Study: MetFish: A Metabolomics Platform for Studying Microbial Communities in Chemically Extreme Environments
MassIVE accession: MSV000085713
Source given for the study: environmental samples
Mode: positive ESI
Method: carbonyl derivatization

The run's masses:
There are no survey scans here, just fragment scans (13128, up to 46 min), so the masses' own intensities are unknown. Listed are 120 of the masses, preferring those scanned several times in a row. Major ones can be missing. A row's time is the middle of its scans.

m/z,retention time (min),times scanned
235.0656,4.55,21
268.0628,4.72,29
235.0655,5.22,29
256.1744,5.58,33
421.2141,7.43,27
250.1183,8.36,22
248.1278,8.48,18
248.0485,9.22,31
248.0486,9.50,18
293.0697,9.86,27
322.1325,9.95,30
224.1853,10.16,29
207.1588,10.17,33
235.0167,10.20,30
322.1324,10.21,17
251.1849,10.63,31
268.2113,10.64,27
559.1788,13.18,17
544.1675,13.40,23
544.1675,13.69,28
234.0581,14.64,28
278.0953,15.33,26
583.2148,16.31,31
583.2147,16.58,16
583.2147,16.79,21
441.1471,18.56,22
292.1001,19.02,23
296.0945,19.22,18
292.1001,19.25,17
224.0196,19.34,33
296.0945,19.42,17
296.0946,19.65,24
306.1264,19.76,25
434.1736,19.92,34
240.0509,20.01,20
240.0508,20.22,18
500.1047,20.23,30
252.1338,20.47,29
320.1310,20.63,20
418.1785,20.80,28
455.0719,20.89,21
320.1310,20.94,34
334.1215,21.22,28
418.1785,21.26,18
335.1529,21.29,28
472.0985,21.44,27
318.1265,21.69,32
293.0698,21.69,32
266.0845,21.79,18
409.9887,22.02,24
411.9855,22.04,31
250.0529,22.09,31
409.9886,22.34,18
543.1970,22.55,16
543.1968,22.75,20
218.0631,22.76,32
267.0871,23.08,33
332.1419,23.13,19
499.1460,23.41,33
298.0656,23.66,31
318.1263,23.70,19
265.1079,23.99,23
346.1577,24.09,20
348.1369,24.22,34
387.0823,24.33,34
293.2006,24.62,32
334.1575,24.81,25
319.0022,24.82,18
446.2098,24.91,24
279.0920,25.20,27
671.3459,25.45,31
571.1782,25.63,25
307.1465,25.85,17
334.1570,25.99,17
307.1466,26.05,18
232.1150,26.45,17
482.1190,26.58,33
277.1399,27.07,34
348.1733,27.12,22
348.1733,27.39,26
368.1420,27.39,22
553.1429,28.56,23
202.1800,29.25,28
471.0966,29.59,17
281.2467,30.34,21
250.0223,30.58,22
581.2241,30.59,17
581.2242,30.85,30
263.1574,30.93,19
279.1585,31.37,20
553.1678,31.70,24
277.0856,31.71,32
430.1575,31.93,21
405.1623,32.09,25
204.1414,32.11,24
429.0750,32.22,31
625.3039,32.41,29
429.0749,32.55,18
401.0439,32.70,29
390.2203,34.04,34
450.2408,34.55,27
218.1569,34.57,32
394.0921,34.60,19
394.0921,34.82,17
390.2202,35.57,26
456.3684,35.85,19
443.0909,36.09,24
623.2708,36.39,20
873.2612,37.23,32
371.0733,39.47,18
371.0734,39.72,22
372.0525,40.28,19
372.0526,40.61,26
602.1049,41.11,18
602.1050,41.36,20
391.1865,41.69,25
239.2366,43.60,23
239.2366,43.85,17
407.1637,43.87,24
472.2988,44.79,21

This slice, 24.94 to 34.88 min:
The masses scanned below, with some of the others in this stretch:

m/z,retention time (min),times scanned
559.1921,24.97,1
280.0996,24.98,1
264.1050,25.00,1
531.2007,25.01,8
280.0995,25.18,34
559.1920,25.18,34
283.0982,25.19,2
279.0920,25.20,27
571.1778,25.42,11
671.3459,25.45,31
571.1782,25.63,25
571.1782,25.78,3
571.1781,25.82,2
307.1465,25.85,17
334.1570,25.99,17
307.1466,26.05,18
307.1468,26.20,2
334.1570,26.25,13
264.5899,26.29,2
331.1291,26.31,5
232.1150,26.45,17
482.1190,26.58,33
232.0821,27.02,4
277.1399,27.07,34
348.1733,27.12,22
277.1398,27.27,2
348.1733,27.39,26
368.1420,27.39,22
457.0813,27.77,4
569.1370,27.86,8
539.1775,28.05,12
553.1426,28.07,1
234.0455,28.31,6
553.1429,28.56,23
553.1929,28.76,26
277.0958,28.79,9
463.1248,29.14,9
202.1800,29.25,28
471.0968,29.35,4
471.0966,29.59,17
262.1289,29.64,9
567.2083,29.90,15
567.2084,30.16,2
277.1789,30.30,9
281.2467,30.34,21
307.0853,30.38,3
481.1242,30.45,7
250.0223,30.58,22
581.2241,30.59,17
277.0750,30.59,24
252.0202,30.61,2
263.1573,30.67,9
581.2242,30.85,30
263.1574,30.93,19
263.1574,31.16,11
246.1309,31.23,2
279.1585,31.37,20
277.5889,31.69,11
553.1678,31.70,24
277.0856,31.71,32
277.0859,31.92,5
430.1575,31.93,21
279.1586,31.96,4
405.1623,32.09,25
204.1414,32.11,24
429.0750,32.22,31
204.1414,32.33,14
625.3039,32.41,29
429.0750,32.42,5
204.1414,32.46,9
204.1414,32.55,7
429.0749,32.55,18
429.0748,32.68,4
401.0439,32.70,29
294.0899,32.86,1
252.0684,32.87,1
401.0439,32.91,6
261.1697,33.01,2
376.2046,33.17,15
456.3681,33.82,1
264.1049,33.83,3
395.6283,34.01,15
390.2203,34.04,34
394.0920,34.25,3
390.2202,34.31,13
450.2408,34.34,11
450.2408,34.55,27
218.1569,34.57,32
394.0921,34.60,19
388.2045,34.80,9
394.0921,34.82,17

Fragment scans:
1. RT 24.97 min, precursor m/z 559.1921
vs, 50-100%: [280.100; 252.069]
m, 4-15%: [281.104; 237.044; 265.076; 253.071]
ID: Best ion formula, uncertain: C28H35N2O6S2+. Estimated probability 0.78. Class: Naphthalenes.

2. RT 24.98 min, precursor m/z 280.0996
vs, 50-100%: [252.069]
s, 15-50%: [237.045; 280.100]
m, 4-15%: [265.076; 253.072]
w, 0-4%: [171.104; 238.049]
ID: Tentatively ethyl 5-(dimethylamino)naphthalene-1-sulfonate, CCOS(=O)(=O)c1cccc2c(N(C)C)cccc12 (C14H17NO3S, [M+H]+). Estimated probability 0.67. Class: Naphthalenes.
Structure candidates for C14H17NO3S [M+H]+, most likely first: ethyl 5-(dimethylamino)naphthalene-1-sulfonate, CCOS(=O)(=O)c1cccc2c(N(C)C)cccc12: 0.67; something else: 0.33
Fragment ions: 252.069 C12H14NO3S+ (loss of C2H4); 280.100 C14H18NO3S+ (precursor)

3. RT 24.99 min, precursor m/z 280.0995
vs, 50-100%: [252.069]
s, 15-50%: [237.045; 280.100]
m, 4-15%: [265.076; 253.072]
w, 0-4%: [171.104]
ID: Tentatively ethyl 5-(dimethylamino)naphthalene-1-sulfonate, CCOS(=O)(=O)c1cccc2c(N(C)C)cccc12 (C14H17NO3S, [M+H]+). Estimated probability 0.67. Class: Naphthalenes.
Structure candidates for C14H17NO3S [M+H]+, most likely first: ethyl 5-(dimethylamino)naphthalene-1-sulfonate, CCOS(=O)(=O)c1cccc2c(N(C)C)cccc12: 0.67; something else: 0.33
Fragment ions: 252.069 C12H14NO3S+ (loss of C2H4); 280.100 C14H18NO3S+ (precursor)

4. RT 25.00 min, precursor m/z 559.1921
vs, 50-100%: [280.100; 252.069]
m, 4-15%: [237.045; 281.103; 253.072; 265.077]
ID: Best ion formula, uncertain: C28H35N2O6S2+. Estimated probability 0.78. Class: Naphthalenes.

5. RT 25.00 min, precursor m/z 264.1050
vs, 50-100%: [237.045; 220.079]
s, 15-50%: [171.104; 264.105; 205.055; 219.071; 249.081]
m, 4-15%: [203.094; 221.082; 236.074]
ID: Ion C14H18NO2S+, likely [M+H]+ of C14H17NO2S; structure open. Estimated probability 0.92. Class: Naphthalenes.
Structure candidates for C14H17NO2S [M+H]+, most likely first: ethyl (R)-5-(dimethylamino)naphthalene-1-sulfinate, CCOS(=O)c1cccc2c(N(C)C)cccc12: 0.15; something else: 0.85
Fragment ions: 220.079 C12H14NOS+ (loss of C2H4O); 264.105 C14H18NO2S+ (precursor)

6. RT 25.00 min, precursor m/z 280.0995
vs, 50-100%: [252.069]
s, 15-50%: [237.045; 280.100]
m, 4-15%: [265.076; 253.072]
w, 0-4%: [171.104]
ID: Tentatively ethyl 5-(dimethylamino)naphthalene-1-sulfonate, CCOS(=O)(=O)c1cccc2c(N(C)C)cccc12 (C14H17NO3S, [M+H]+). Estimated probability 0.67. Class: Naphthalenes.
Structure candidates for C14H17NO3S [M+H]+, most likely first: ethyl 5-(dimethylamino)naphthalene-1-sulfonate, CCOS(=O)(=O)c1cccc2c(N(C)C)cccc12: 0.67; something else: 0.33
Fragment ions: 252.069 C12H14NO3S+ (loss of C2H4); 280.100 C14H18NO3S+ (precursor)

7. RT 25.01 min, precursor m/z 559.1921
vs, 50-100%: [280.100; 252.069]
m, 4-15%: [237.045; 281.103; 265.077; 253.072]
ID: Best ion formula, uncertain: C28H35N2O6S2+. Estimated probability 0.78. Class: Naphthalenes.

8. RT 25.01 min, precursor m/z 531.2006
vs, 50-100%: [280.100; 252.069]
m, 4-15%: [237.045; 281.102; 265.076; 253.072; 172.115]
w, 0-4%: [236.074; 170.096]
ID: Formula: undetermined. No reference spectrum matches.

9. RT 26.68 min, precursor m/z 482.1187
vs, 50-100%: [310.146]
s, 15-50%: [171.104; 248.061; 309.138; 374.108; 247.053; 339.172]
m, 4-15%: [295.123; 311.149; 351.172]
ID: Tentative formulas, best first: C21H25NO10P+, score 0.33. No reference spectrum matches.

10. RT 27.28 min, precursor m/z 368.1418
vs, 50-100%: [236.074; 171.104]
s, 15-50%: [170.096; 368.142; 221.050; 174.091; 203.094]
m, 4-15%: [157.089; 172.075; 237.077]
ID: [M+H]+ of C20H21N3O2S; a weak lead is Cc1ccccc1C=NNS(=O)(=O)c1cccc2c(N(C)C)cccc12 or something close to it. Estimated probability 0.50. Class: Naphthalenes.
Fragment ions: 172.075 C11H10NO+; 368.142 C20H22N3O2S+ (precursor)

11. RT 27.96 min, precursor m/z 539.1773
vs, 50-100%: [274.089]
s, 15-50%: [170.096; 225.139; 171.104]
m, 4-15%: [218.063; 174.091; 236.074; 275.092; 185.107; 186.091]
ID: Best ion formula, uncertain: C27H31N4O4S2+. Estimated probability 0.55.
Fragment ions: 185.107 C12H13N2+; 186.091 C12H12NO+

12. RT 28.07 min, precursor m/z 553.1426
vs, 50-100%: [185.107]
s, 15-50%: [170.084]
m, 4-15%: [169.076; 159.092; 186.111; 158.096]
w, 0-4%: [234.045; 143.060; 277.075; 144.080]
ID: Best ion formula, uncertain: C24H25N8O4S2+. Estimated probability 0.55.
Fragment ions: 158.096 C11H12N+; 159.092 C10H11N2+; 185.107 C12H13N2+

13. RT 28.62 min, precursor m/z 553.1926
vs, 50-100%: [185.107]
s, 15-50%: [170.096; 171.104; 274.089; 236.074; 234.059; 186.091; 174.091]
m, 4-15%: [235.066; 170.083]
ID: Ion C28H33N4O4S2+, likely [M+H]+ of C28H32N4O4S2; structure open. Estimated probability 0.83.
Fragment ions: 170.083 C8H12NO3+; 185.107 C12H13N2+; 186.091 C12H12NO+; 234.059 C12H12NO2S+; 235.066 C10H11N4OS+

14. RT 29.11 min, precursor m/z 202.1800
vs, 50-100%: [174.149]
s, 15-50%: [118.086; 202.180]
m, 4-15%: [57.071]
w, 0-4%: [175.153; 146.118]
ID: [M+H]+ of C11H23NO2; a weak lead is ethyl N,N-dibutylcarbamate, CCCCN(CCCC)C(=O)OCC or something close to it. Estimated probability 0.52.
Structure candidates for C11H23NO2 [M+H]+, most likely first: ethyl N,N-dibutylcarbamate, CCCCN(CCCC)C(=O)OCC: 0.45; something else: 0.55
Fragment ions: 57.071 C4H9+; 118.086 C5H12NO2+ (loss of C6H12); 174.149 C9H20NO2+ (loss of C2H4); 202.180 C11H24NO2+ (precursor)

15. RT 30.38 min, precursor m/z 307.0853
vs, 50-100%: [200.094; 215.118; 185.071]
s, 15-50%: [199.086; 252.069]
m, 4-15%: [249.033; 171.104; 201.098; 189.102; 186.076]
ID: Tentative formulas, best first: C13H15N4O3S+, score 0.61; C9H21N2NaO4PS+, score 0.26. If right, neutral C13H14N4O3S, [M+H]+. If C13H15N4O3S+: fragment formulas: 252.069 C12H14NO3S+, 249.033 C11H9N2O3S+, 215.118 C13H15N2O+, 199.086 C12H11N2O+, 189.102 C11H13N2O+. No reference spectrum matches.

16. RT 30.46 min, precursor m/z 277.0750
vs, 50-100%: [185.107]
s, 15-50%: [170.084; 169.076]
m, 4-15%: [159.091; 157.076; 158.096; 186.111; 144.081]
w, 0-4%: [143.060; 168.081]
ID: Reads as calcium adduct ion (CaC14H13N4+). Estimated probability 0.53.

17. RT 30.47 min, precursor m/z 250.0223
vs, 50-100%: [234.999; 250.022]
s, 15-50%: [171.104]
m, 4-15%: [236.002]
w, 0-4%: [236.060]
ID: Ion C12H13BrN+, likely [M+H]+ of C12H12BrN; structure open. Estimated probability 0.99. Class: Naphthalenes.

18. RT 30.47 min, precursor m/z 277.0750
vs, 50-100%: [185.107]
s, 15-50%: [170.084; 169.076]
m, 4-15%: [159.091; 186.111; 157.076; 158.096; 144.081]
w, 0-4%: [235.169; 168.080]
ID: Reads as calcium adduct ion (CaC14H13N4+). Estimated probability 0.53.

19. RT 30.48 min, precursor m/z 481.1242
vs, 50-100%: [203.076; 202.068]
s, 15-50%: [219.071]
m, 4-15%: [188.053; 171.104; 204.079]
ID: Best ion formula, uncertain: C25H25N2O4S2+. Estimated probability 0.62.
Fragment ions: 188.053 C11H10NS+; 202.068 C12H12NS+; 203.076 C9H15O3S+; 219.071 C9H15O4S+

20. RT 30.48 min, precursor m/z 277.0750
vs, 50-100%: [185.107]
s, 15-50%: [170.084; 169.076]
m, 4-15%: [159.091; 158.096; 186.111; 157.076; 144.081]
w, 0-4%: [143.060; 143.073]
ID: Reads as calcium adduct ion (CaC14H13N4+). Estimated probability 0.53.

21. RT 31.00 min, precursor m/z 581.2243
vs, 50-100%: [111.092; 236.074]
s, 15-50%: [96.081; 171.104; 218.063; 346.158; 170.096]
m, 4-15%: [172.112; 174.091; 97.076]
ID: Ion C30H37N4O4S2+, likely [M+H]+ of C30H36N4O4S2; structure open. Estimated probability 0.81.
Fragment ions: 96.081 C6H10N+; 97.076 C5H9N2+; 111.092 C6H11N2+; 172.112 C12H14N+; 218.063 C12H12NOS+

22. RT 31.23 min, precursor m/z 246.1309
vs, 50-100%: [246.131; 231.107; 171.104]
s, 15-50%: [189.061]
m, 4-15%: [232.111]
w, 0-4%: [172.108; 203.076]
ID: Ion C15H20NS+, likely [M+H]+ of C15H19NS; structure open. Estimated probability 0.96. Class: Naphthalenes.

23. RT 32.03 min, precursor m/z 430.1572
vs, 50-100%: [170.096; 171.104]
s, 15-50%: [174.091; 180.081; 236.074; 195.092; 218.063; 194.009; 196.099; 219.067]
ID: [M+H]+ of C25H23N3O2S; a weak lead is CN(C)c1cccc2c(S(=O)(=O)NN=C(c3ccccc3)c3ccccc3)cccc12 or something close to it. Estimated probability 0.51. Class: Naphthalenes.
Structure candidates for C25H23N3O2S [M+H]+, most likely first: CN(C)c1cccc2c(S(=O)(=O)NN=C(c3ccccc3)c3ccccc3)cccc12: 0.25; something else: 0.75
Fragment ions: 195.092 C13H11N2+; 218.063 C12H12NOS+

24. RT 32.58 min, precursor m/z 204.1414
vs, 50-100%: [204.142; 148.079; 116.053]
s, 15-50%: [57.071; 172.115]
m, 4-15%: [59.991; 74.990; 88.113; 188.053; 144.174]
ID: Ion C10H22NOS+, likely [M+H]+ of C10H21NOS; structure open. Estimated probability 0.99. Class: Organonitrogen compounds.
Structure candidates for C10H21NOS [M+H]+, most likely first: O-methyl N,N-dibutylcarbamothioate, CCCCN(CCCC)C(=S)OC: 0.53; something else: 0.47
Fragment ions: 57.071 C4H9+; 59.991 CH2NS+; 74.990 C2H3OS+; 88.113 C5H14N+; 116.053 C5H10NS+ (loss of C5H12O); 144.174 C9H22N+ (loss of COS); 148.079 C6H14NOS+ (loss of C4H8); 172.115 C9H18NS+ (loss of CH4O); 204.142 C10H22NOS+ (precursor)

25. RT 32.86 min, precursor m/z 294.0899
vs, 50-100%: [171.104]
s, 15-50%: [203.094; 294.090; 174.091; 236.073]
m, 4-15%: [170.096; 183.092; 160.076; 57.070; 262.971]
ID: Ion C13H16N3O3S+, likely [M+H]+ of C13H15N3O3S; structure open. Estimated probability 0.96. Class: Naphthalenes.
Structure candidates for C13H15N3O3S [M+H]+, most likely first: CN(C)c1cccc2c(S(=O)(=O)NNC=O)cccc12 (in silico): 0.13; something else: 0.87
Fragment ions: 57.070 C4H9+; 160.076 C10H10NO+; 183.092 C12H11N2+; 294.090 C13H16N3O3S+ (precursor)

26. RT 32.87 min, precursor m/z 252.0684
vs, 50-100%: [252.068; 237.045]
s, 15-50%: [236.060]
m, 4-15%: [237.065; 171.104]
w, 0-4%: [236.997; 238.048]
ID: Ion C12H14NO3S+, likely [M+H]+ of C12H13NO3S; structure open. Estimated probability 0.94. Class: Naphthalenes.
Structure candidates for C12H13NO3S [M+H]+, most likely first: Dansyl acid, CN(C)c1cccc2c(S(=O)(=O)O)cccc12: 0.26; something else: 0.74

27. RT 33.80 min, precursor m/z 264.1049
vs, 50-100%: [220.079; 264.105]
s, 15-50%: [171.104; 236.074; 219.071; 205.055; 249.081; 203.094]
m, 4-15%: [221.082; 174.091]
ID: Ion C14H18NO2S+, likely [M+H]+ of C14H17NO2S; structure open. Estimated probability 0.97.
Structure candidates for C14H17NO2S [M+H]+, most likely first: ethyl (R)-5-(dimethylamino)naphthalene-1-sulfinate, CCOS(=O)c1cccc2c(N(C)C)cccc12: 0.11; 5-ethylsulfonyl-N,N-dimethylnaphthalen-1-amine, CCS(=O)(=O)c1cccc2c(N(C)C)cccc12: 0.06; something else: 0.83
Fragment ions: 220.079 C12H14NOS+ (loss of C2H4O); 264.105 C14H18NO2S+ (precursor)

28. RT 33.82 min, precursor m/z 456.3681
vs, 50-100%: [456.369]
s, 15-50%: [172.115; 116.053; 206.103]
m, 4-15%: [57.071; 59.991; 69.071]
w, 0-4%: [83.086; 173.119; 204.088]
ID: Best ion formula, uncertain: C27H54NS2+. Estimated probability 0.66.
Structure candidates for C27H53NS2 [M+H]+, most likely first: CCCCCCCCC=CCCCCCCCCSC(=S)N(CCCC)CCCC (in silico): 0.15; something else: 0.85
Fragment ions: 57.071 C4H9+; 59.991 CH2NS+; 69.071 C5H9+; 83.086 C6H11+; 116.053 C5H10NS+; 172.115 C9H18NS+; 204.088 C9H18NS2+; 206.103 C9H20NS2+; 456.369 C27H54NS2+ (precursor)

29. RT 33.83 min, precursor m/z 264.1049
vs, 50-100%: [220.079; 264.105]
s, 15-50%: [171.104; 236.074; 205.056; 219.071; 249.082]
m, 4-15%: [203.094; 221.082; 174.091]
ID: Ion C14H18NO2S+, likely [M+H]+ of C14H17NO2S; structure open. Estimated probability 0.97. Class: Naphthalenes.
Structure candidates for C14H17NO2S [M+H]+, most likely first: ethyl (R)-5-(dimethylamino)naphthalene-1-sulfinate, CCOS(=O)c1cccc2c(N(C)C)cccc12: 0.11; 5-ethylsulfonyl-N,N-dimethylnaphthalen-1-amine, CCS(=O)(=O)c1cccc2c(N(C)C)cccc12: 0.06; something else: 0.83
Fragment ions: 220.079 C12H14NOS+ (loss of C2H4O); 264.105 C14H18NO2S+ (precursor)

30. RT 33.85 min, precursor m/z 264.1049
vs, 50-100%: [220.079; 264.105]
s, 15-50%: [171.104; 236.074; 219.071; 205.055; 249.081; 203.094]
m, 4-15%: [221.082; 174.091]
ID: Ion C14H18NO2S+, likely [M+H]+ of C14H17NO2S; structure open. Estimated probability 0.97.
Structure candidates for C14H17NO2S [M+H]+, most likely first: ethyl (R)-5-(dimethylamino)naphthalene-1-sulfinate, CCOS(=O)c1cccc2c(N(C)C)cccc12: 0.11; 5-ethylsulfonyl-N,N-dimethylnaphthalen-1-amine, CCS(=O)(=O)c1cccc2c(N(C)C)cccc12: 0.06; something else: 0.83
Fragment ions: 220.079 C12H14NOS+ (loss of C2H4O); 264.105 C14H18NO2S+ (precursor)

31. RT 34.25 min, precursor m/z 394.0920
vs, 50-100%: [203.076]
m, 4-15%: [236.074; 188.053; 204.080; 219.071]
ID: Ion C22H20NO2S2+, likely [M+H]+ of C22H19NO2S2; structure open. Estimated probability 0.77.
Fragment ions: 188.053 C11H10NS+

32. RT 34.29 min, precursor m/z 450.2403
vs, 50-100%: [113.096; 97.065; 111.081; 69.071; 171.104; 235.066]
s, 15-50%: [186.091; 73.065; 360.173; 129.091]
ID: Ion C23H36N3O4S+, likely [M+H]+ of C23H35N3O4S; structure open. Estimated probability 0.90.
Fragment ions: 69.071 C5H9+; 73.065 C4H9O+; 97.065 C6H9O+; 111.081 C7H11O+; 113.096 C7H13O+; 129.091 C7H13O2+; 186.091 C12H12NO+; 360.173 C19H26N3O2S+ (loss of C4H10O2)

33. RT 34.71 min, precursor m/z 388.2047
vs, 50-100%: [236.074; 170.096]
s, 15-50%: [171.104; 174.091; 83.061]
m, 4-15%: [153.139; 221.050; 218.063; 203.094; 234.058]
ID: Ion C21H30N3O2S+, likely [M+H]+ of C21H29N3O2S; structure open. Estimated probability 0.91. Class: Naphthalenes.
Fragment ions: 83.061 C4H7N2+; 153.139 C9H17N2+; 218.063 C12H12NOS+; 234.058 C12H12NO2S+

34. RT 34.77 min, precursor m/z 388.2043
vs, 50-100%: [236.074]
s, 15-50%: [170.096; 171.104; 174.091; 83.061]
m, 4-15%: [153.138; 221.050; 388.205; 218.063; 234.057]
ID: Ion C21H30N3O2S+, likely [M+H]+ of C21H29N3O2S; structure open. Estimated probability 0.91. Class: Naphthalenes.
Fragment ions: 83.061 C4H7N2+; 153.138 C9H17N2+; 218.063 C12H12NOS+; 234.057 C12H12NO2S+; 388.205 C21H30N3O2S+ (precursor)

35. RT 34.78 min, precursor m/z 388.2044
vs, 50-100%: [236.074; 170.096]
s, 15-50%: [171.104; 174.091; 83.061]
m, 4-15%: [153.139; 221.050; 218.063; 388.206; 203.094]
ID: Ion C21H30N3O2S+, likely [M+H]+ of C21H29N3O2S; structure open. Estimated probability 0.91. Class: Naphthalenes.
Fragment ions: 83.061 C4H7N2+; 153.139 C9H17N2+; 218.063 C12H12NOS+; 388.206 C21H30N3O2S+ (precursor)

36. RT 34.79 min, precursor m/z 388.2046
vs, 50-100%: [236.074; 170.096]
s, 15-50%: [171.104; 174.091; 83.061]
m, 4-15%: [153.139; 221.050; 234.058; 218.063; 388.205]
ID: Ion C21H30N3O2S+, likely [M+H]+ of C21H29N3O2S; structure open. Estimated probability 0.91. Class: Naphthalenes.
Fragment ions: 83.061 C4H7N2+; 153.139 C9H17N2+; 218.063 C12H12NOS+; 234.058 C12H12NO2S+; 388.205 C21H30N3O2S+ (precursor)

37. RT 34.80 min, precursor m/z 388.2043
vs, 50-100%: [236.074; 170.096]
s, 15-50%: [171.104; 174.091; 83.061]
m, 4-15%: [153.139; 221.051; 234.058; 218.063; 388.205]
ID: Ion C21H30N3O2S+, likely [M+H]+ of C21H29N3O2S; structure open. Estimated probability 0.91.
Fragment ions: 83.061 C4H7N2+; 153.139 C9H17N2+; 218.063 C12H12NOS+; 234.058 C12H12NO2S+; 388.205 C21H30N3O2S+ (precursor)

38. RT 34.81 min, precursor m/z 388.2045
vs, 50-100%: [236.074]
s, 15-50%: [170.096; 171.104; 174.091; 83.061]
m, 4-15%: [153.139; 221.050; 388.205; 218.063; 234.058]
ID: Ion C21H30N3O2S+, likely [M+H]+ of C21H29N3O2S; structure open. Estimated probability 0.91. Class: Naphthalenes.
Fragment ions: 83.061 C4H7N2+; 153.139 C9H17N2+; 218.063 C12H12NOS+; 234.058 C12H12NO2S+; 388.205 C21H30N3O2S+ (precursor)

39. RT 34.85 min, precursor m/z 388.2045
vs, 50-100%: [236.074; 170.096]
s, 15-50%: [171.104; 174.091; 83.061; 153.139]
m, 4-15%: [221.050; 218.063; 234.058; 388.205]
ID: Ion C21H30N3O2S+, likely [M+H]+ of C21H29N3O2S; structure open. Estimated probability 0.91. Class: Naphthalenes.
Fragment ions: 83.061 C4H7N2+; 153.139 C9H17N2+; 218.063 C12H12NOS+; 234.058 C12H12NO2S+; 388.205 C21H30N3O2S+ (precursor)

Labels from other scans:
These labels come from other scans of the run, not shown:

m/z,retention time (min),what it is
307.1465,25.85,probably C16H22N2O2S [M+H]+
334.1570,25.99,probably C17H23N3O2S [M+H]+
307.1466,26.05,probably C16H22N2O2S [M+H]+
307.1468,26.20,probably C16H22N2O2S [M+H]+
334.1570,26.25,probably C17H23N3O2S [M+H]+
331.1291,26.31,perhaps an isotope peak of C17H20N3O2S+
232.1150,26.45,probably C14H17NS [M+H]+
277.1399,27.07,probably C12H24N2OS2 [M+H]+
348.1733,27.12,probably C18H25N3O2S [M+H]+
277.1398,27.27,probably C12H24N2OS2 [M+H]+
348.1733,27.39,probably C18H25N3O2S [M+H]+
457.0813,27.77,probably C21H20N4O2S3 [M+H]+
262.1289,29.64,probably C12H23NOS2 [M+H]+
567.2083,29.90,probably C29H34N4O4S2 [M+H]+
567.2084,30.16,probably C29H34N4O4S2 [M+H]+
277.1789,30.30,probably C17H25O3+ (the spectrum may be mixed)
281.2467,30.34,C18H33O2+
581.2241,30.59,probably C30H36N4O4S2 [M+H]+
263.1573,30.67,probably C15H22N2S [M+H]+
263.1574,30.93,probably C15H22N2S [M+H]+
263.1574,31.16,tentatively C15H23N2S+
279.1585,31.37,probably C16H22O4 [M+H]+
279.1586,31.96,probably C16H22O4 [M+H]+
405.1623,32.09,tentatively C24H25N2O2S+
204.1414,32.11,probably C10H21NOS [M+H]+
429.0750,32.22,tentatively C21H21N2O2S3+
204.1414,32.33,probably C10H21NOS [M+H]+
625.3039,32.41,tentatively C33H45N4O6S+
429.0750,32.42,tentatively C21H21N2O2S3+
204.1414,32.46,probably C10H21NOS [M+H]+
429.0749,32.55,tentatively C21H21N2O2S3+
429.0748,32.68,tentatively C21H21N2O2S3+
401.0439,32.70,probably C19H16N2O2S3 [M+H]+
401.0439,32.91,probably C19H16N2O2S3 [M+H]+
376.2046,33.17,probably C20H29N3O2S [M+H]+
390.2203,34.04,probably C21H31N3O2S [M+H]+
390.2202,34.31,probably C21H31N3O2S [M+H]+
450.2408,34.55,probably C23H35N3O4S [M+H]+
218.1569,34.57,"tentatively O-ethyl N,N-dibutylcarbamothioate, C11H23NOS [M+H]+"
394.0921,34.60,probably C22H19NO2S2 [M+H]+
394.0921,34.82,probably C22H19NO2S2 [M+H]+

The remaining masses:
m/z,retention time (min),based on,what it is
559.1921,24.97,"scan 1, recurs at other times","tentatively C28H35N2O6S2+ (perhaps background, or a peak's tail)"
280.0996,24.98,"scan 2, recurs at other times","tentatively ethyl 5-(dimethylamino)naphthalene-1-sulfonate, C14H17NO3S [M+H]+ (perhaps background, or a peak's tail)"
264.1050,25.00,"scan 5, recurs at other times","probably C14H17NO2S [M+H]+ (perhaps background, or a peak's tail)"
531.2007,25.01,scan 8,unlabelled
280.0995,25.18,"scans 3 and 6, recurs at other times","tentatively ethyl 5-(dimethylamino)naphthalene-1-sulfonate, C14H17NO3S [M+H]+ (perhaps background, or a peak's tail)"
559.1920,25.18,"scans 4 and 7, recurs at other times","tentatively C28H35N2O6S2+ (perhaps background, or a peak's tail)"
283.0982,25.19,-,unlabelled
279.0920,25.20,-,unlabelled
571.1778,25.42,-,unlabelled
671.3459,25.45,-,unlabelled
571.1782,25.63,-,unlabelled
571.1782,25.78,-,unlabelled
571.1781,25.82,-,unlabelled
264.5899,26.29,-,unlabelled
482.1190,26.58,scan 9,unlabelled
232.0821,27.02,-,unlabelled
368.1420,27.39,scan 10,"tentatively Cc1ccccc1C=NNS(=O)(=O)c1cccc2c(N(C)C)cccc12 or an isomer, C20H21N3O2S [M+H]+"
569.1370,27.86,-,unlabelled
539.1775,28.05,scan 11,tentatively C27H31N4O4S2+
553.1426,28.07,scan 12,tentatively C24H25N8O4S2+
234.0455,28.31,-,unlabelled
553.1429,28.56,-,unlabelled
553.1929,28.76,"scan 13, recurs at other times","probably C28H32N4O4S2 [M+H]+ (perhaps background, or a peak's tail)"
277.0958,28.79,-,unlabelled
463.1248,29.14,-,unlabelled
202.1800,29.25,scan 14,"tentatively ethyl N,N-dibutylcarbamate or an isomer, C11H23NO2 [M+H]+"
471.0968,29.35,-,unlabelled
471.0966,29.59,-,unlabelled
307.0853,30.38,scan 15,unlabelled
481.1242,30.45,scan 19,tentatively C25H25N2O4S2+
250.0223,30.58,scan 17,probably C12H12BrN [M+H]+
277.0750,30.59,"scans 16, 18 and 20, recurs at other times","probably a calcium adduct ion (perhaps background, or a peak's tail)"
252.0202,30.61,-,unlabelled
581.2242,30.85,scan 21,probably C30H36N4O4S2 [M+H]+
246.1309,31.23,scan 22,probably C15H19NS [M+H]+
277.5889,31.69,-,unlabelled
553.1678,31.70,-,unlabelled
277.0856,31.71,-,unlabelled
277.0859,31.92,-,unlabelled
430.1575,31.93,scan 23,"tentatively CN(C)c1cccc2c(S(=O)(=O)NN=C(c3ccccc3)c3ccccc3)cccc12 or an isomer, C25H23N3O2S [M+H]+"
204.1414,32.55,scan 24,probably C10H21NOS [M+H]+
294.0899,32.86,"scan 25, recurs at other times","probably C13H15N3O3S [M+H]+ (perhaps background, or a peak's tail)"
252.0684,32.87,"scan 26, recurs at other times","probably C12H13NO3S [M+H]+ (perhaps background, or a peak's tail)"
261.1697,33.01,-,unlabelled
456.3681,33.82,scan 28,tentatively C27H54NS2+
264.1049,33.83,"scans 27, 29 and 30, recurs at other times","probably C14H17NO2S [M+H]+ (perhaps background, or a peak's tail)"
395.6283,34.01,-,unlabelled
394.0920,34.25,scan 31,probably C22H19NO2S2 [M+H]+
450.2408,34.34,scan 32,probably C23H35N3O4S [M+H]+
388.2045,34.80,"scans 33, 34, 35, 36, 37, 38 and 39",probably C21H29N3O2S [M+H]+